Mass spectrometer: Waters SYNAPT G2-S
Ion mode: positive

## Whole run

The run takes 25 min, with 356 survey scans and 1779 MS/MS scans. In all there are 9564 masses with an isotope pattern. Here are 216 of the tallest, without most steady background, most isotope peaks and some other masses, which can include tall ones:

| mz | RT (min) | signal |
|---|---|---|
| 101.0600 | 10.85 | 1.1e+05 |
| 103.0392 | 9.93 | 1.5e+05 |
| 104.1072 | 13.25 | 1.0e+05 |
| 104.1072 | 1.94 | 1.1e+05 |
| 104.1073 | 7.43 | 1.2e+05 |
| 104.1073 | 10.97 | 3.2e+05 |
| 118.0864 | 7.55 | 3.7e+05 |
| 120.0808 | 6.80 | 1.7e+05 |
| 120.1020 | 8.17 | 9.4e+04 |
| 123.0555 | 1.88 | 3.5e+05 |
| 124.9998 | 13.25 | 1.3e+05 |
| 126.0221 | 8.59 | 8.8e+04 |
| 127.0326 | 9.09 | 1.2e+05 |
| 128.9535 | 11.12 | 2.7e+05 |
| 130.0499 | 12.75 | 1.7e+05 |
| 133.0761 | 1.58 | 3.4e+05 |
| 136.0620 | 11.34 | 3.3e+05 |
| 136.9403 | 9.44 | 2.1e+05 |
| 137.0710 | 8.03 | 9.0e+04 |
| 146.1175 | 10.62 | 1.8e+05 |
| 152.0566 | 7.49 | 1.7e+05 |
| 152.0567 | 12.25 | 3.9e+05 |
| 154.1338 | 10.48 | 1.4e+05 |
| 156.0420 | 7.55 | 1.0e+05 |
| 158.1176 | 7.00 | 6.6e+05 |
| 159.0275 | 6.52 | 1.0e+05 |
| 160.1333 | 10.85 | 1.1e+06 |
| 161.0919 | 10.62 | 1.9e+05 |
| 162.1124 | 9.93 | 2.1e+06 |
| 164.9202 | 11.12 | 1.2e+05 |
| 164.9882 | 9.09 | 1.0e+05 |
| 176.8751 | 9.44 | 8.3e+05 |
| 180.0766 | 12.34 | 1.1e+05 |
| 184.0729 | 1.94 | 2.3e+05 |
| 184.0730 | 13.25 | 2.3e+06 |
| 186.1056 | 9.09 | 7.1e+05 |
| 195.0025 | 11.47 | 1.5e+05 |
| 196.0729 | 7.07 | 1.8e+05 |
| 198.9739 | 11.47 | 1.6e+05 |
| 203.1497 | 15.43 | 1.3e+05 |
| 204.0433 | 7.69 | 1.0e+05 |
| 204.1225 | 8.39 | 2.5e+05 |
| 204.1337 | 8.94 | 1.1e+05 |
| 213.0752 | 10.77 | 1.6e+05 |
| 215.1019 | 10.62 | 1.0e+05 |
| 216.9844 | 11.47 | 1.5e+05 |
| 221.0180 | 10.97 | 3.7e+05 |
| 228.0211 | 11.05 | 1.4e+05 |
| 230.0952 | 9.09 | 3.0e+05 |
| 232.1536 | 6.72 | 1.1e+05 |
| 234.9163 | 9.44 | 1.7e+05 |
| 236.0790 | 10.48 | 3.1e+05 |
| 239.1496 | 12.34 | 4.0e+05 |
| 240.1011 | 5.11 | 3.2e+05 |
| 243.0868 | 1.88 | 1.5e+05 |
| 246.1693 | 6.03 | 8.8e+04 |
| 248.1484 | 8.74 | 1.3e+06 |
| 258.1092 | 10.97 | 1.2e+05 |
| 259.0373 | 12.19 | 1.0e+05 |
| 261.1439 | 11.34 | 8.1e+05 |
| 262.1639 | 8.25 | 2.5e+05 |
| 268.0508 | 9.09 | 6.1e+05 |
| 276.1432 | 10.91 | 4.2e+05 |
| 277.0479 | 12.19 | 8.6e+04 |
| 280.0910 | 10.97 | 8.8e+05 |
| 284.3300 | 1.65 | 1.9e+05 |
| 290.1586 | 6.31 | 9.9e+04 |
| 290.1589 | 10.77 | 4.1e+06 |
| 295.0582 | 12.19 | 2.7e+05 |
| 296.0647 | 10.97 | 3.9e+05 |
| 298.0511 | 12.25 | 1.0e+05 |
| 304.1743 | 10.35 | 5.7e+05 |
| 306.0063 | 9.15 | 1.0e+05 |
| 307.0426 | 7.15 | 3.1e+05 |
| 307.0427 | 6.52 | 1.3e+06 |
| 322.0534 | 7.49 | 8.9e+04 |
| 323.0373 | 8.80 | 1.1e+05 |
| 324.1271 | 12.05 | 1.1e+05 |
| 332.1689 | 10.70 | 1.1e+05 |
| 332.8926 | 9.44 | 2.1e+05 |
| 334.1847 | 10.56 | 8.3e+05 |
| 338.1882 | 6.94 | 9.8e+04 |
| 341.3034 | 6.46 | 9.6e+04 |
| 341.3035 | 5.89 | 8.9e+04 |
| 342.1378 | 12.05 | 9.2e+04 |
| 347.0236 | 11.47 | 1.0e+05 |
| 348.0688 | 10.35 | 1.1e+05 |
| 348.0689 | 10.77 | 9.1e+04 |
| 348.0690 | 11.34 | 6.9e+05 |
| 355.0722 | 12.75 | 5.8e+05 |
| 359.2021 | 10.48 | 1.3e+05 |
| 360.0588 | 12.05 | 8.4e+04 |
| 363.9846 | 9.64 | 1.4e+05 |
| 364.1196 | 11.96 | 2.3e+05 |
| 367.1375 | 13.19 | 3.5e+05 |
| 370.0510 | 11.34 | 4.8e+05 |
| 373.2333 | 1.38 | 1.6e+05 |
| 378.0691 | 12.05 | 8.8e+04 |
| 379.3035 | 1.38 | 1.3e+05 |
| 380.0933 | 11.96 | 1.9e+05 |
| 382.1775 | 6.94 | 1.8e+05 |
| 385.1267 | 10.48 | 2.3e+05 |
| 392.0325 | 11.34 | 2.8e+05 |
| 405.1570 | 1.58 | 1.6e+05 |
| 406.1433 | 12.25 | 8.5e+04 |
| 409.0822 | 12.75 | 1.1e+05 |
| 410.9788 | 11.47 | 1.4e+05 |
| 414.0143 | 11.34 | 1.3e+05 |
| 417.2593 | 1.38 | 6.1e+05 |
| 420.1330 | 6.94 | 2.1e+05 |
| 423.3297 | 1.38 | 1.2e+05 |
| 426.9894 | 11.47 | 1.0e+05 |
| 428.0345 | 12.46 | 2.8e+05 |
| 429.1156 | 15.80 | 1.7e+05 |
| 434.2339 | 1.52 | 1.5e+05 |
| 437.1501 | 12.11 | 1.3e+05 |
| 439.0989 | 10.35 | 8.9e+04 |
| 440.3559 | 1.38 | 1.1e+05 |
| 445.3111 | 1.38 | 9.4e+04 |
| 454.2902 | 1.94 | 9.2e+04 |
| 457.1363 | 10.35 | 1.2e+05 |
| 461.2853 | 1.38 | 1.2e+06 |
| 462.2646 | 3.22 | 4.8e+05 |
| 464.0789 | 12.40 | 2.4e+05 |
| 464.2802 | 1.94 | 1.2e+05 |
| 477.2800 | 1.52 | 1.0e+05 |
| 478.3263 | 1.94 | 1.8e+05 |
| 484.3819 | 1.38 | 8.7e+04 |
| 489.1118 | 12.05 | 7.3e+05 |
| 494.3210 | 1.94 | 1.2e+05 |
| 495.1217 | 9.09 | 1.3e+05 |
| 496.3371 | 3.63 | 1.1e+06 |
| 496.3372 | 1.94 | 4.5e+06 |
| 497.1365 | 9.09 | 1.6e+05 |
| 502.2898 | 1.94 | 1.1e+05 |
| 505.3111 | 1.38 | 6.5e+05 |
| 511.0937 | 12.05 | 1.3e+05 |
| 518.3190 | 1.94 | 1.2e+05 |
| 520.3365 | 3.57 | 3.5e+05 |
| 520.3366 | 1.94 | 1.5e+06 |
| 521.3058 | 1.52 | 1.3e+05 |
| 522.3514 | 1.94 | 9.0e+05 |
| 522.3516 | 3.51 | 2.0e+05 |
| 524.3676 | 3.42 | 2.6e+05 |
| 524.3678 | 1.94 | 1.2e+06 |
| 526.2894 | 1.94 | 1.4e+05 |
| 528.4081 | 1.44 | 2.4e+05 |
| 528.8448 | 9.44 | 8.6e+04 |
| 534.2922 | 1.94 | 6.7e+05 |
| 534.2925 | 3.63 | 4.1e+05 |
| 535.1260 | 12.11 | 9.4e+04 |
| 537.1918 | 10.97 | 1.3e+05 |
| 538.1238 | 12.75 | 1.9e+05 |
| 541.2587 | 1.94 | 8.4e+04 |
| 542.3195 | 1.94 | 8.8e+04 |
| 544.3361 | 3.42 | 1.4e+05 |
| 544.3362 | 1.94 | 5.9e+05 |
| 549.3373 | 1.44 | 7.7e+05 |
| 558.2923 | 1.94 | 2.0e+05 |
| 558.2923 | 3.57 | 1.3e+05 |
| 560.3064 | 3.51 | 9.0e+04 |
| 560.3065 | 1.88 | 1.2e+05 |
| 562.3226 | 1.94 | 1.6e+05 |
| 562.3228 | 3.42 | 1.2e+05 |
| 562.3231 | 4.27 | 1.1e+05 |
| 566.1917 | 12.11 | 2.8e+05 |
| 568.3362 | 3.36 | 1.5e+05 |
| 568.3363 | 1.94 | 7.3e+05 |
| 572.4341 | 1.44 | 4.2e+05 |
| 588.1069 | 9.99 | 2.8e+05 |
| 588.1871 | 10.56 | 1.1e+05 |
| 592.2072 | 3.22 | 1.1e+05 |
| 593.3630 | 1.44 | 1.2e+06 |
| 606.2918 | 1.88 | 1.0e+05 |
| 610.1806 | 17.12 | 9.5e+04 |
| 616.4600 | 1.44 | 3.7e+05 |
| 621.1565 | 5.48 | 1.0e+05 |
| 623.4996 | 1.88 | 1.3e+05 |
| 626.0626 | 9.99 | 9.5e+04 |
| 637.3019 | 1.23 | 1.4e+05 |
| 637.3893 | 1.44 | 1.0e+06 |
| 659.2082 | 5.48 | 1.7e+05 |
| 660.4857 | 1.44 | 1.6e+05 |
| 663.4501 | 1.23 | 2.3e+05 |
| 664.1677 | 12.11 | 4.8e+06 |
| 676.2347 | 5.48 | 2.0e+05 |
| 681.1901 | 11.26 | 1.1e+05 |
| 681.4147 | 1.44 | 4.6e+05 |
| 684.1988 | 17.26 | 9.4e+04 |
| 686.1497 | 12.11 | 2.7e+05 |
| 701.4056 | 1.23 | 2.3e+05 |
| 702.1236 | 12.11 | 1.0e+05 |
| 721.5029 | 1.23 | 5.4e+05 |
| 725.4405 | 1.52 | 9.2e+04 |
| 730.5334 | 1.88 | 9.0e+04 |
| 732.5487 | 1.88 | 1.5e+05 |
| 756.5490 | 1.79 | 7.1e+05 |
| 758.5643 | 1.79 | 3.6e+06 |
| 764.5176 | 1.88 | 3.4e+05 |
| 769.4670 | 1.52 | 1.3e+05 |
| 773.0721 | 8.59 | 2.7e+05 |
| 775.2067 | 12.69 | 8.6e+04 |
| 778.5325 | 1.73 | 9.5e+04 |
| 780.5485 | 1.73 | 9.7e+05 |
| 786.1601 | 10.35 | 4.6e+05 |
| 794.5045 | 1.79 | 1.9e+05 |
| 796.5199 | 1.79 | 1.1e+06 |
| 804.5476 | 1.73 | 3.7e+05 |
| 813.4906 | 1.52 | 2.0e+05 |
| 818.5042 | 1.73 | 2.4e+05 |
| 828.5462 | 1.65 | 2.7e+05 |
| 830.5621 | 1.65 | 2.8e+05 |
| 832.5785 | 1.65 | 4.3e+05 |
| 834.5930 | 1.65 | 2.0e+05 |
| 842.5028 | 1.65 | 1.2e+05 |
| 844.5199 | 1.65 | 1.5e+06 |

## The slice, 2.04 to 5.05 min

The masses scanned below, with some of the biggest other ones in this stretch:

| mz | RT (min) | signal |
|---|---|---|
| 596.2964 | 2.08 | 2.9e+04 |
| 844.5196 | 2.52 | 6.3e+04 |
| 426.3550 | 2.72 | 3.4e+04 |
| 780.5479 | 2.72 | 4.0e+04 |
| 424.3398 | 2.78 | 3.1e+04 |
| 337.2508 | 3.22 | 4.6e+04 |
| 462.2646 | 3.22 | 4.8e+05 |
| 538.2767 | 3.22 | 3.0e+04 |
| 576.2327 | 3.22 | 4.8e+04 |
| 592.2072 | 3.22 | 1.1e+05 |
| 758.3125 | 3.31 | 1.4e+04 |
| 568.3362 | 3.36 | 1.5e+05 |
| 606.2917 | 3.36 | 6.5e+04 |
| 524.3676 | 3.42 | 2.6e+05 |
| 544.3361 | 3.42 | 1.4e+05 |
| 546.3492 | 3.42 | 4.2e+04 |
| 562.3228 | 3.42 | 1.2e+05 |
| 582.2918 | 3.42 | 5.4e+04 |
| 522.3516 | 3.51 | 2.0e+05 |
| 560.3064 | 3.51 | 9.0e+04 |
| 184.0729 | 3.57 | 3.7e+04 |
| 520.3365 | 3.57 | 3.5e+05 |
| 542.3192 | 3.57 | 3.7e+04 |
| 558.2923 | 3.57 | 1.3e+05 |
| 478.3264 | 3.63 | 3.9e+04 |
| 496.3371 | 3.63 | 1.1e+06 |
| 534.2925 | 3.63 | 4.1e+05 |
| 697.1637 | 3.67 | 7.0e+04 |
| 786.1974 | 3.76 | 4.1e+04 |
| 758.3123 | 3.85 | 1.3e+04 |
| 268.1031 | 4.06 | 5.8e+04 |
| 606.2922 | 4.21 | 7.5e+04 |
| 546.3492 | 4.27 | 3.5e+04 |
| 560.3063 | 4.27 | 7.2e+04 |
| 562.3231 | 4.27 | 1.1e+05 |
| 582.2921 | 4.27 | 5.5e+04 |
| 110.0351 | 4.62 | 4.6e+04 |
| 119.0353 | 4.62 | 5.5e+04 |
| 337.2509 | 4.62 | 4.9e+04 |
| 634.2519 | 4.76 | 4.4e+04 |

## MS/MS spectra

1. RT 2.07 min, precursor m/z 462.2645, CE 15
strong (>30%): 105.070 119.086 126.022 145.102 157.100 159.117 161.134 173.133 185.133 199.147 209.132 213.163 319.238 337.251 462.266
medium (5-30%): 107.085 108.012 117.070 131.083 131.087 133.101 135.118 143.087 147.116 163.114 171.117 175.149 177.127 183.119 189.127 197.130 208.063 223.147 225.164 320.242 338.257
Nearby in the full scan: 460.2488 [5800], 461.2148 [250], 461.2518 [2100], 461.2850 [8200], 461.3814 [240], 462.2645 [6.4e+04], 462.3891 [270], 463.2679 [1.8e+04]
Best ion formula, uncertain: C26H40NO4S+. (p = 0.64).
Annotated peaks: 105.070 C8H9+ | 107.085 C8H11+ | 108.012 C2H6NO2S+ | 117.070 C9H9+ | 119.086 C9H11+ | 126.022 C2H8NO3S+ | 133.101 C10H13+ | 135.118 C10H15+ | 145.102 C11H13+ | 147.116 C11H15+ | 157.100 C12H13+ | 159.117 C12H15+ | 171.117 C13H15+ | 173.133 C13H17+ | 177.127 C12H17O+ | 185.133 C14H17+ | 189.127 C13H17O+ | 208.063 C7H14NO4S+ | 209.132 C16H17+ | 213.163 C16H21+ | 225.164 C17H21+ | 462.266 C26H40NO4S+ (precursor)

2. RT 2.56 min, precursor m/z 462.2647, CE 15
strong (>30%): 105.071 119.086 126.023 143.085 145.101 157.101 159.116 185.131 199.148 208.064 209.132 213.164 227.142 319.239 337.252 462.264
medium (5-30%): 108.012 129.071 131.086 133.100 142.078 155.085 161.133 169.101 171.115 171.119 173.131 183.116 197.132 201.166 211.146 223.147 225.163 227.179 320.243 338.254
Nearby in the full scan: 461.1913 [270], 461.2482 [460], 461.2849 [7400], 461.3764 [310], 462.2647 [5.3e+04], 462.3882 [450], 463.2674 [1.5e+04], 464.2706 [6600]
Small ions: 169.101 C13H13+, 159.116 C12H15+, 157.101 C12H13+, 155.085 C12H11+, 145.101 C11H13+, 143.085 C11H11+, 119.086 C9H11+. No formula scored well. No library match.

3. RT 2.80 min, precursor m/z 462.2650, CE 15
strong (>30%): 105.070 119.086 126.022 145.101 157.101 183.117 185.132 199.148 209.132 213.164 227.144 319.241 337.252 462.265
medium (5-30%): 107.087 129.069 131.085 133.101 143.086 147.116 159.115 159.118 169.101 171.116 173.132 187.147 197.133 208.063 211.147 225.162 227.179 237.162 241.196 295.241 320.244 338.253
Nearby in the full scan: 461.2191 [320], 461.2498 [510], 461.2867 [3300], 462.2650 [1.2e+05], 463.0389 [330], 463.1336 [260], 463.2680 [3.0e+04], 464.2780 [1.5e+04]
Best ion formula, uncertain: C26H40NO4S+. (p = 0.64).
Annotated peaks: 105.070 C8H9+ | 119.086 C9H11+ | 126.022 C2H8NO3S+ | 129.069 C10H9+ | 131.085 C10H11+ | 133.101 C10H13+ | 143.086 C11H11+ | 145.101 C11H13+ | 157.101 C12H13+ | 169.101 C13H13+ | 171.116 C13H15+ | 173.132 C13H17+ | 183.117 C14H15+ | 185.132 C14H17+ | 187.147 C14H19+ | 197.133 C15H17+ | 199.148 C15H19+ | 209.132 C16H17+ | 213.164 C16H21+ | 227.179 C17H23+ | 241.196 C18H25+ | 295.241 C22H31+ | 319.241 C24H31+ | 337.252 C24H33O+ | 462.265 C26H40NO4S+ (precursor)

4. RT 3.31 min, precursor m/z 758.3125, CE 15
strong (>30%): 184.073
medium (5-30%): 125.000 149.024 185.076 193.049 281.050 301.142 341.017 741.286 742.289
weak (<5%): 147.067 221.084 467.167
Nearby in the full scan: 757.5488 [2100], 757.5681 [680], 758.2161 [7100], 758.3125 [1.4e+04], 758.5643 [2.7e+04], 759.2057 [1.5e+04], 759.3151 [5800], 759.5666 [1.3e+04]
No formula scored well. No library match. The spectrum may be mixed.

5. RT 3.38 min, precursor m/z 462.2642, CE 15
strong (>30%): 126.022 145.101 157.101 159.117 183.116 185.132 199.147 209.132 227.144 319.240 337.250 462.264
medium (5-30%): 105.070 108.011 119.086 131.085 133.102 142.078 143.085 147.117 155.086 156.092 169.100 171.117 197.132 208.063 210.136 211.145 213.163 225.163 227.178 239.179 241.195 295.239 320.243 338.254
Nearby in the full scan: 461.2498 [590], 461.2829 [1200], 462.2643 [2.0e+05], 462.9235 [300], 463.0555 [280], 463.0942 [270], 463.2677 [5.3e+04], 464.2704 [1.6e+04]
Small ions: 171.117 C13H15+, 159.117 C12H15+, 157.101 C12H13+, 155.086 C12H11+, 147.117 C11H15+, 145.101 C11H13+, 143.085 C11H11+, 133.102 C10H13+, 131.085 C10H11+, 119.086 C9H11+, 105.070 C8H9+. No formula scored well. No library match.

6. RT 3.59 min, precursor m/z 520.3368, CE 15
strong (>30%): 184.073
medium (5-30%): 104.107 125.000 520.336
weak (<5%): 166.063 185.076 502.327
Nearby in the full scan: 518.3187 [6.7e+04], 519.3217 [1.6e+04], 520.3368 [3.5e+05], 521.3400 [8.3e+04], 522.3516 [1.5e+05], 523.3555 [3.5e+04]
LPC 18:2, C26H50NO7P, [M+H]+; lysophosphatidylcholine by its class-specific fragments.
Annotated peaks: 104.107 C5H14NO+ | 125.000 C2H6O4P+ | 184.073 C5H15NO4P+ | 520.336 C26H51NO7P+ (precursor)

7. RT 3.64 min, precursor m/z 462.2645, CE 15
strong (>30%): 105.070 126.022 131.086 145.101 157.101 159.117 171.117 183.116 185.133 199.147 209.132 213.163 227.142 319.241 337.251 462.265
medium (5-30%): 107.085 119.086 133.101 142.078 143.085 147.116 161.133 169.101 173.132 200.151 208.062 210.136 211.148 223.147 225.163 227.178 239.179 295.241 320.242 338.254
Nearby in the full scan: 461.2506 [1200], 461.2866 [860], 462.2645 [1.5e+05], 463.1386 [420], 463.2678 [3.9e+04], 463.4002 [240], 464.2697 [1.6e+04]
Best ion formula, uncertain: C26H40NO4S+. (p = 0.64).
Annotated peaks: 105.070 C8H9+ | 107.085 C8H11+ | 119.086 C9H11+ | 126.022 C2H8NO3S+ | 131.086 C10H11+ | 133.101 C10H13+ | 142.078 C11H10+• | 143.085 C11H11+ | 145.101 C11H13+ | 147.116 C11H15+ | 157.101 C12H13+ | 159.117 C12H15+ | 161.133 C12H17+ | 169.101 C13H13+ | 171.117 C13H15+ | 173.132 C13H17+ | 183.116 C14H15+ | 185.133 C14H17+ | 199.147 C15H19+ | 209.132 C16H17+ | 211.148 C16H19+ | 223.147 C17H19+ | 239.179 C18H23+ | 462.265 C26H40NO4S+ (precursor)

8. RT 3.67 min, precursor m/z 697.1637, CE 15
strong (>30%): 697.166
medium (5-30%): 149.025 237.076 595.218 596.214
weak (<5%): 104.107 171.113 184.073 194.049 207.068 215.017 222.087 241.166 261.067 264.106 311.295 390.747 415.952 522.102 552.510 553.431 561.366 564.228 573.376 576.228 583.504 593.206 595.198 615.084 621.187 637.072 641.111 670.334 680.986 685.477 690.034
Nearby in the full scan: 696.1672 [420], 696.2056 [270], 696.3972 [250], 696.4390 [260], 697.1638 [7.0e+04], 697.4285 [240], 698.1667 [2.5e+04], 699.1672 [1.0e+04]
Small ions: 171.113 C8H15N2O2+, 104.107 C5H14NO+. No formula scored well. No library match.

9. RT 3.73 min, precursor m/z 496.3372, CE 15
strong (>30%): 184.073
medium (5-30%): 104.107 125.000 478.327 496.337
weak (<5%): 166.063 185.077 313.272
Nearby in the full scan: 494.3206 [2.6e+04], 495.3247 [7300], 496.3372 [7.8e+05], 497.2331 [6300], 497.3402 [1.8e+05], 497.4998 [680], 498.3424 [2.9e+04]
Lipid: LPC 16:0 (C24H50NO7P, [M+H]+).
Annotated peaks: 104.107 C5H14NO+ | 125.000 C2H6O4P+ | 166.063 C5H13NO3P+ | 184.073 C5H15NO4P+ | 496.337 C24H51NO7P+ (precursor)

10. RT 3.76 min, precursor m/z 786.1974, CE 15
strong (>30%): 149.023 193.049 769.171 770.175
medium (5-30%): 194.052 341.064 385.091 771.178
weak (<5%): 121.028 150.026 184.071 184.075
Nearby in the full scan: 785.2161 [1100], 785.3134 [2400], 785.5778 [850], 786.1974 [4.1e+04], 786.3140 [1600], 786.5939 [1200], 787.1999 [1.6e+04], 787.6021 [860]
Tentatively O=C1OCCOC(=O)c2ccc(cc2)C(=O)OCCOC(=O)c2ccc(cc2)C(=O)OCCOC(=O)c2ccc(cc2)C(=O)OCCOC(=O)c2ccc1cc2 (C40H32O16, [M+NH4]+). (p = 0.53).
Chance of each structure for C40H32O16 [M+NH4]+: O=C1OCCOC(=O)c2ccc(cc2)C(=O)OCCOC(=O)c2ccc(cc2)C(=O)OCCOC(=O)c2ccc(cc2)C(=O)OCCOC(=O)c2ccc1cc2 (53%) | something else (47%)
Annotated peaks: 184.075 C12H10NO+ | 385.091 C20H17O8+

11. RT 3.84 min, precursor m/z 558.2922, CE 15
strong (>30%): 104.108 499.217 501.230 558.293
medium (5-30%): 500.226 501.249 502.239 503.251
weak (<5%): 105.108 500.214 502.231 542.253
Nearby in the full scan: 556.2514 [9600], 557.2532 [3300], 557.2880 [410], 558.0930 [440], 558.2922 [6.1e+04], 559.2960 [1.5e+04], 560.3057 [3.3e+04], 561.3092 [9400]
This mass peaks at the same time as that of scan 6, and the two masses fit one molecule, C26H50NO7P, as [M+H]+ there and [M+K]+ here. The ion is then C26H50KNO7P+.

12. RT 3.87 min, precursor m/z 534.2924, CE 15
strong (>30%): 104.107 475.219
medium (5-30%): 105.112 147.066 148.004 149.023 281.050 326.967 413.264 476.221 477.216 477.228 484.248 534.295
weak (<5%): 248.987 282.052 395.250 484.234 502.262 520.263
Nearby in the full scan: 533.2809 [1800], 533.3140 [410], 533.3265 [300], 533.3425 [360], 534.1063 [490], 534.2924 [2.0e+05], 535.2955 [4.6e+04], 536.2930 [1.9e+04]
Elutes with scan 9, and together they fit one molecule, C24H50NO7P, as [M+H]+ there and [M+K]+ here. Likely the lipid LPC 16:0 (C24H50NO7P, [M+K]+).

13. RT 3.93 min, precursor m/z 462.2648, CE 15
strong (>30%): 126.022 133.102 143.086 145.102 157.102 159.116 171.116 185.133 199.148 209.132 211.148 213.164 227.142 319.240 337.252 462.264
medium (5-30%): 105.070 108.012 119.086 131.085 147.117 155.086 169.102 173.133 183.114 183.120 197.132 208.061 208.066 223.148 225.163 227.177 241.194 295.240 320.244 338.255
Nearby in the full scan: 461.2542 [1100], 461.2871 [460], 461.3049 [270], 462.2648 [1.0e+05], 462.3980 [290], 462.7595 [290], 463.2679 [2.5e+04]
Small ions: 173.133 C13H17+, 169.102 C13H13+, 133.102 C10H13+, 131.085 C10H11+, 119.086 C9H11+, 105.070 C8H9+. No formula scored well. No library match.

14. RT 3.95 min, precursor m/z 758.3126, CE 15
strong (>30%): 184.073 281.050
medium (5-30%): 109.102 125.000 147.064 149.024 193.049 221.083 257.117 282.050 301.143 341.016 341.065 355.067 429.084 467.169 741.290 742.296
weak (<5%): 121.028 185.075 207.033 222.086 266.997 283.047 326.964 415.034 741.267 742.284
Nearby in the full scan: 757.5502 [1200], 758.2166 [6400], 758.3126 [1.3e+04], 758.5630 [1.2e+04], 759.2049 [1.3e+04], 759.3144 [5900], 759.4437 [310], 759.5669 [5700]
Small ions: 109.102 C8H13+. No formula scored well. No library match. The spectrum may be mixed.

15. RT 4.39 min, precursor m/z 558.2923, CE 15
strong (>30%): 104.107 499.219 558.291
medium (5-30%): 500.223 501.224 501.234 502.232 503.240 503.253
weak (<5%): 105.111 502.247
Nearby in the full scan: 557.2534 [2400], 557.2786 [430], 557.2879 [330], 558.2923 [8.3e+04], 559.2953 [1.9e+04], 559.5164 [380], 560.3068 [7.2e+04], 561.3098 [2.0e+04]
This mass peaks at the same time as that of scan 6, and together they fit one molecule, C26H50NO7P, as [M+H]+ there and [M+K]+ here. The ion is then C26H50KNO7P+.

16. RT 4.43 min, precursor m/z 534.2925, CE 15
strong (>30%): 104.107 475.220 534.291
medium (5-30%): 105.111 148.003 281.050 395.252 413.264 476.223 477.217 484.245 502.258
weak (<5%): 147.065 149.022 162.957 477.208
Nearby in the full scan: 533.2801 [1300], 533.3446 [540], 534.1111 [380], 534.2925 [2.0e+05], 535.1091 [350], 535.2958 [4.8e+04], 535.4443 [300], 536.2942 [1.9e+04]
This mass peaks at the same time as that of scan 9, and the two masses fit one molecule, C24H50NO7P, as [M+H]+ there and [M+K]+ here. Likely the lipid LPC 16:0 (C24H50NO7P, [M+K]+).

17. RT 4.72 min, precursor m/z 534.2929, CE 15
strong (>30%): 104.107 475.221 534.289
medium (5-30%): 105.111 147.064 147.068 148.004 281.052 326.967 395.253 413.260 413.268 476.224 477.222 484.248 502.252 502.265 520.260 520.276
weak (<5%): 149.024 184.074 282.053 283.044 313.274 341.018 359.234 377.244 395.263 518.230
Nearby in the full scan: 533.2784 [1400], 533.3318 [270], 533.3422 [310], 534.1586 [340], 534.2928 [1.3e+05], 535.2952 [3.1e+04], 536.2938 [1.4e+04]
This mass peaks at the same time as that of scan 9, and the two masses fit one molecule, C24H50NO7P, as [M+H]+ there and [M+K]+ here. Likely the lipid LPC 16:0 (C24H50NO7P, [M+K]+). (p = 0.82).
Annotated peaks: 104.107 C5H14NO+ | 313.274 C19H37O3+ | 475.221 C21H41KO7P+

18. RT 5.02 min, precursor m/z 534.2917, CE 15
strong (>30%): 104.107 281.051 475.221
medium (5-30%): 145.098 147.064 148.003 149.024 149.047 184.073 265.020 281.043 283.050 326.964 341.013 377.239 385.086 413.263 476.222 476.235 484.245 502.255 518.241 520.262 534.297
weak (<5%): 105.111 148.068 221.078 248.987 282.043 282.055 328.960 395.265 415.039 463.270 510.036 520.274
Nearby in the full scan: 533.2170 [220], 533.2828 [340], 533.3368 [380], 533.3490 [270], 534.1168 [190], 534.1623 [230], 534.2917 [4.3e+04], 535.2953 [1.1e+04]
This mass peaks at the same time as that of scan 9, and together they fit one molecule, C24H50NO7P, as [M+H]+ there and [M+K]+ here. Likely the lipid LPC 16:0 (C24H50NO7P, [M+K]+). (p = 0.79).
Annotated peaks: 104.107 C5H14NO+ | 147.064 C6H11O4+ | 283.050 C11H17KO4P+ | 475.221 C21H41KO7P+ | 534.297 C24H50KNO7P+ (precursor)

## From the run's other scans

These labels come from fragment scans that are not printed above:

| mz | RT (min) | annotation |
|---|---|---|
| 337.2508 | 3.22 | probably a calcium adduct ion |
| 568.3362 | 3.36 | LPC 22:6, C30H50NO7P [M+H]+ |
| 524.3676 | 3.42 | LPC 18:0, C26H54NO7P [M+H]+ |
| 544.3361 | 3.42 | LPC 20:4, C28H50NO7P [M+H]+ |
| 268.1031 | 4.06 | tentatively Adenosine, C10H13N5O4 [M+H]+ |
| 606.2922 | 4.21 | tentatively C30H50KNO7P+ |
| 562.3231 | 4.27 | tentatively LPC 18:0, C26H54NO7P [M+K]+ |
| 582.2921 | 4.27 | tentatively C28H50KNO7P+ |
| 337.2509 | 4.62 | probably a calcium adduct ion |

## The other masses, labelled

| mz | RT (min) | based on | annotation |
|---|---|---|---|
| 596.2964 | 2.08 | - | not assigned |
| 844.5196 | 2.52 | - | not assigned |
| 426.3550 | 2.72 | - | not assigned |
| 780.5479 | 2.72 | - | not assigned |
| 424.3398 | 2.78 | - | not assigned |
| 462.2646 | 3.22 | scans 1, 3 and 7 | tentatively C26H40NO4S+ |
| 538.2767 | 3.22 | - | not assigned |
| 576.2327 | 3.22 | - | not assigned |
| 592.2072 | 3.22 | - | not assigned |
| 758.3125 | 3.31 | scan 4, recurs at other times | not assigned (perhaps background, or a peak's tail) |
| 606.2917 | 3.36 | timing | probably [M+K]+ of the molecule that gives 568.3362 (LPC 22:6) |
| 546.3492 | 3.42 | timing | probably [M+Na]+ of the molecule that gives 524.3676 (LPC 18:0) |
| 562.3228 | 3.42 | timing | probably [M+K]+ of the molecule that gives 524.3676 (LPC 18:0) |
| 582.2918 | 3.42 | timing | probably [M+K]+ of the molecule that gives 544.3361 (LPC 20:4) |
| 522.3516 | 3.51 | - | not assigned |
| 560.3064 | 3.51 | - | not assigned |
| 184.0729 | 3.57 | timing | probably an in-source fragment of the molecule that gives 496.3371 (LPC 16:0) |
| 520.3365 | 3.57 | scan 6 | LPC 18:2, C26H50NO7P [M+H]+ |
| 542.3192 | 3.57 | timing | probably [M+Na]+ of the molecule that gives 520.3365 (LPC 18:2) |
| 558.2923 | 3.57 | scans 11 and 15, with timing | probably [M+K]+ of the molecule that gives 520.3365 (LPC 18:2) |
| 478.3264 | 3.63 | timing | probably [M+H-H2O]+ of the molecule that gives 496.3371 (LPC 16:0) |
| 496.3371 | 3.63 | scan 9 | LPC 16:0, C24H50NO7P [M+H]+ |
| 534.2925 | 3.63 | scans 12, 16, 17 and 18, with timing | probably [M+K]+ of the molecule that gives 496.3371 (LPC 16:0) |
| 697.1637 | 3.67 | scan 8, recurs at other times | not assigned (perhaps background, or a peak's tail) |
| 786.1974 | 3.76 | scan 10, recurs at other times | tentatively O=C1OCCOC(=O)c2ccc(cc2)C(=O)OCCOC(=O)c2ccc(cc2)C(=O)OCCOC(=O)c2ccc(cc2)C(=O)OCCOC(=O)c2ccc1cc2, C40H32O16 [M+NH4]+, usually a lab contaminant (perhaps background, or a peak's tail) |
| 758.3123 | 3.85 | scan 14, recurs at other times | not assigned (perhaps background, or a peak's tail) |
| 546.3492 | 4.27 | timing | probably [M+Na]+ of the molecule that gives 562.3231 (tentatively LPC 18:0) |
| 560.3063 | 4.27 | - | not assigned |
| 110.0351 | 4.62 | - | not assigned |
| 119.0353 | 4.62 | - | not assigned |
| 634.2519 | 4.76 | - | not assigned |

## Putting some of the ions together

- At 3.36 min, 2 masses probably come from one molecule, LPC 22:6 (C30H50NO7P): 568.3362 [M+H]+ and 606.2917 [M+K]+.
- At 3.42 min, 3 masses probably come from one molecule, LPC 18:0 (C26H54NO7P): 524.3676 [M+H]+, 546.3492 [M+Na]+ and 562.3228 [M+K]+.
- At 3.42 min, 2 masses probably come from one molecule, LPC 20:4 (C28H50NO7P): 544.3361 [M+H]+ and 582.2918 [M+K]+.
- At 3.57 min, 3 masses probably come from one molecule, LPC 18:2 (C26H50NO7P): 520.3365 [M+H]+, 542.3192 [M+Na]+ and 558.2923 [M+K]+.
- At 3.63 min, 4 masses probably come from one molecule, LPC 16:0 (C24H50NO7P): 496.3371 [M+H]+, 534.2925 [M+K]+, 478.3264 [M+H-H2O]+ and 184.0729 fragment.
- At 4.27 min, 2 masses probably come from one molecule, tentatively LPC 18:0 (C26H54NO7P): 562.3231 [M+K]+ and 546.3492 [M+Na]+.